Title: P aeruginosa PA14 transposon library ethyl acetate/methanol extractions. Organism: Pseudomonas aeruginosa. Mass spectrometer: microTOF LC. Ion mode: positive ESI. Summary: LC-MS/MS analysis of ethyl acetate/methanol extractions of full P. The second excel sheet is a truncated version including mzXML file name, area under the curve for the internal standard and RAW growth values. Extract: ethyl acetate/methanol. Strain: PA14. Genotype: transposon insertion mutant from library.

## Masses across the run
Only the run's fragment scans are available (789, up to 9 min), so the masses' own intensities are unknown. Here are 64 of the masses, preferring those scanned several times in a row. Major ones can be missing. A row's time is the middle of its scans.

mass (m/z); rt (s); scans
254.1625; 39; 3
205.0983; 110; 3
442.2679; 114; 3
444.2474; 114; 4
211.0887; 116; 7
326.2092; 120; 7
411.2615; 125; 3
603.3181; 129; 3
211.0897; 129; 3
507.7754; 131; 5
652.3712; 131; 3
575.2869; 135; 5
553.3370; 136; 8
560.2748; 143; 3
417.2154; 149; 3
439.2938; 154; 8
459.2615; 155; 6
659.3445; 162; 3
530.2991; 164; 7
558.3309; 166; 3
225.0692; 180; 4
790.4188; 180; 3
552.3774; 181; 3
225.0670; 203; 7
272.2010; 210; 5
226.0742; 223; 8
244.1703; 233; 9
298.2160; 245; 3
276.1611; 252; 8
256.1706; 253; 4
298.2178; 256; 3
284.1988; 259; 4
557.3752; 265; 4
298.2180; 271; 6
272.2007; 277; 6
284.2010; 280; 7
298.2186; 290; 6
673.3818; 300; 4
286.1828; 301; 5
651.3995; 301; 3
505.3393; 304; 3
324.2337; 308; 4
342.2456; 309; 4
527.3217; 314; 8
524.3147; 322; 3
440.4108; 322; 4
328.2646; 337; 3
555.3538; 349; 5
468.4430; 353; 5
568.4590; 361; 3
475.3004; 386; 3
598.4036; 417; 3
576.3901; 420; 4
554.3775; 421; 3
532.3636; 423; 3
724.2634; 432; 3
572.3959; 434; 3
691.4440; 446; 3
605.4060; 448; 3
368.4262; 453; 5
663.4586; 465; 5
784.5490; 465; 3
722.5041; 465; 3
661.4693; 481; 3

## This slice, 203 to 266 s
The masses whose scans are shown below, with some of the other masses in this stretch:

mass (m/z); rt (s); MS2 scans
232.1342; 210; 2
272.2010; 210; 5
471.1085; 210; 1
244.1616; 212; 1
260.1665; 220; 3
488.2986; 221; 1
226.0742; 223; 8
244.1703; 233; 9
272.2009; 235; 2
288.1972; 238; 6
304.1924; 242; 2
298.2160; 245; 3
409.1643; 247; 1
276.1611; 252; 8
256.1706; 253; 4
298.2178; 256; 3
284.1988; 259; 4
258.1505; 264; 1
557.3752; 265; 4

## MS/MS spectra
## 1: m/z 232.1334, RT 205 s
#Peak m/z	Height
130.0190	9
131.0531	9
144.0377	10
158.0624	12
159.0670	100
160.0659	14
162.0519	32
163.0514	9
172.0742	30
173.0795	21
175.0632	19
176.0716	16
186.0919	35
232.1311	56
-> Likely formula C14H17NO2 ([M+H]+, ion C14H18NO2+). This scan alone may not settle the call. Estimated probability 0.75.
Assigned peaks:
- 172.0742: C11H10NO+ loss of C3H8O
- 176.0716: C10H10NO2+ loss of C4H8
- 186.0919: C12H12NO+ loss of C2H6O
- 232.1311: C14H18NO2+ precursor
Possible structures for C14H17NO2 [M+H]+ (probability):
- 1-hydroxy-2-pentylquinolin-4-one, CCCCCc1cc(=O)c2ccccc2n1O (41%)
- something else (59%)

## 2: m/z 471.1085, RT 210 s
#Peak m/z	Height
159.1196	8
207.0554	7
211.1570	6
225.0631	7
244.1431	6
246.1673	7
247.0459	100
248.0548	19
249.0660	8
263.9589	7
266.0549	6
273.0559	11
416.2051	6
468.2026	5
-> Composition C26H16N4NaO4+; not identified further. This scan alone may not settle the call. Estimated probability 0.92.
Assigned peaks:
- 207.0554: C13H7N2O+

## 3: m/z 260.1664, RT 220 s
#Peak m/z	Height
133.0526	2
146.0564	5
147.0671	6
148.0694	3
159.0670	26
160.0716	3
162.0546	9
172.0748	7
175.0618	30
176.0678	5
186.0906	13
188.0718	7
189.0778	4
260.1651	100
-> Probably not a sample metabolite as such: calcium adduct ion, CaC15H26N+. Estimated probability 0.70.

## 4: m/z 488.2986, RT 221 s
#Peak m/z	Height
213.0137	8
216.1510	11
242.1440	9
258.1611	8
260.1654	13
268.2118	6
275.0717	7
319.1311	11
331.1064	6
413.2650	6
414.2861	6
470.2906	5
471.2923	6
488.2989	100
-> Best ion formula, uncertain: C26H43NNaO6+. Estimated probability 0.73. Class: Steroids and steroid derivatives. This scan alone may not settle the call.
Assigned peaks:
- 260.1654: C16H22NO2+
- 413.2650: C24H38NaO4+ loss of C2H5NO2
- 470.2906: C26H41NNaO5+ loss of H2O
- 488.2989: C26H43NNaO6+ precursor

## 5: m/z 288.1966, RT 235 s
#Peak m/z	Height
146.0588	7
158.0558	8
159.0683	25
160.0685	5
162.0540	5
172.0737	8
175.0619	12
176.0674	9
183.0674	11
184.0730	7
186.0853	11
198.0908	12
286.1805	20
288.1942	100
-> Composition C18H26NO2+; not identified further.

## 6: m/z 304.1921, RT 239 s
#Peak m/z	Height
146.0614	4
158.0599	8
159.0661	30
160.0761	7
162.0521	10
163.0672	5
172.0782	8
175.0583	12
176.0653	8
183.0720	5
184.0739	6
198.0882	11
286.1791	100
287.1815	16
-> Best ion formula, uncertain: C18H26NO3+. Estimated probability 0.61.
Assigned peaks:
- 146.0614: C9H8NO+
- 158.0599: C10H8NO+
- 160.0761: C10H10NO+
- 286.1791: C18H24NO2+ loss of H2O

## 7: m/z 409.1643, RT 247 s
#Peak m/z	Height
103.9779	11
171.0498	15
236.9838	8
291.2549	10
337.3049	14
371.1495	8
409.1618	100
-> Best ion formula, uncertain: C22H26NaO6+. This scan alone may not settle the call.

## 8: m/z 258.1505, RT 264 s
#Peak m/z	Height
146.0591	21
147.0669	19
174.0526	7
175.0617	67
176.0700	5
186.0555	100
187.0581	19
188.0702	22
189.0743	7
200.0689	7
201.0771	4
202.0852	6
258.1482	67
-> Probably not a sample metabolite as such: calcium adduct ion, CaC13H25NNa+. Estimated probability 0.64.

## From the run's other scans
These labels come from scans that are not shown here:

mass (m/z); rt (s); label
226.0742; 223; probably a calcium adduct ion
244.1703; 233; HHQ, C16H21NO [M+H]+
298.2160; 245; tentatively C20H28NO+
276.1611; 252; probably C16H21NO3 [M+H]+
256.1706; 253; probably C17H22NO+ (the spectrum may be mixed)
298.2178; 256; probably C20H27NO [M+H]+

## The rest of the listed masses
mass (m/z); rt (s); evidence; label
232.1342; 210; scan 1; probably C14H17NO2 [M+H]+
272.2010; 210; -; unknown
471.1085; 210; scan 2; probably C26H16N4NaO4+
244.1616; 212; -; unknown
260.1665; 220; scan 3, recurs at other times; probably a calcium adduct ion (perhaps background, or a peak's tail)
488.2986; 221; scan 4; tentatively C26H43NNaO6+
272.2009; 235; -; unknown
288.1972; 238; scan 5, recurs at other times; probably C18H26NO2+ (perhaps background, or a peak's tail)
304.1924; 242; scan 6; tentatively C18H26NO3+
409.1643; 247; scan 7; tentatively C22H26NaO6+
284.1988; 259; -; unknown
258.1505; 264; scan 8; probably a calcium adduct ion
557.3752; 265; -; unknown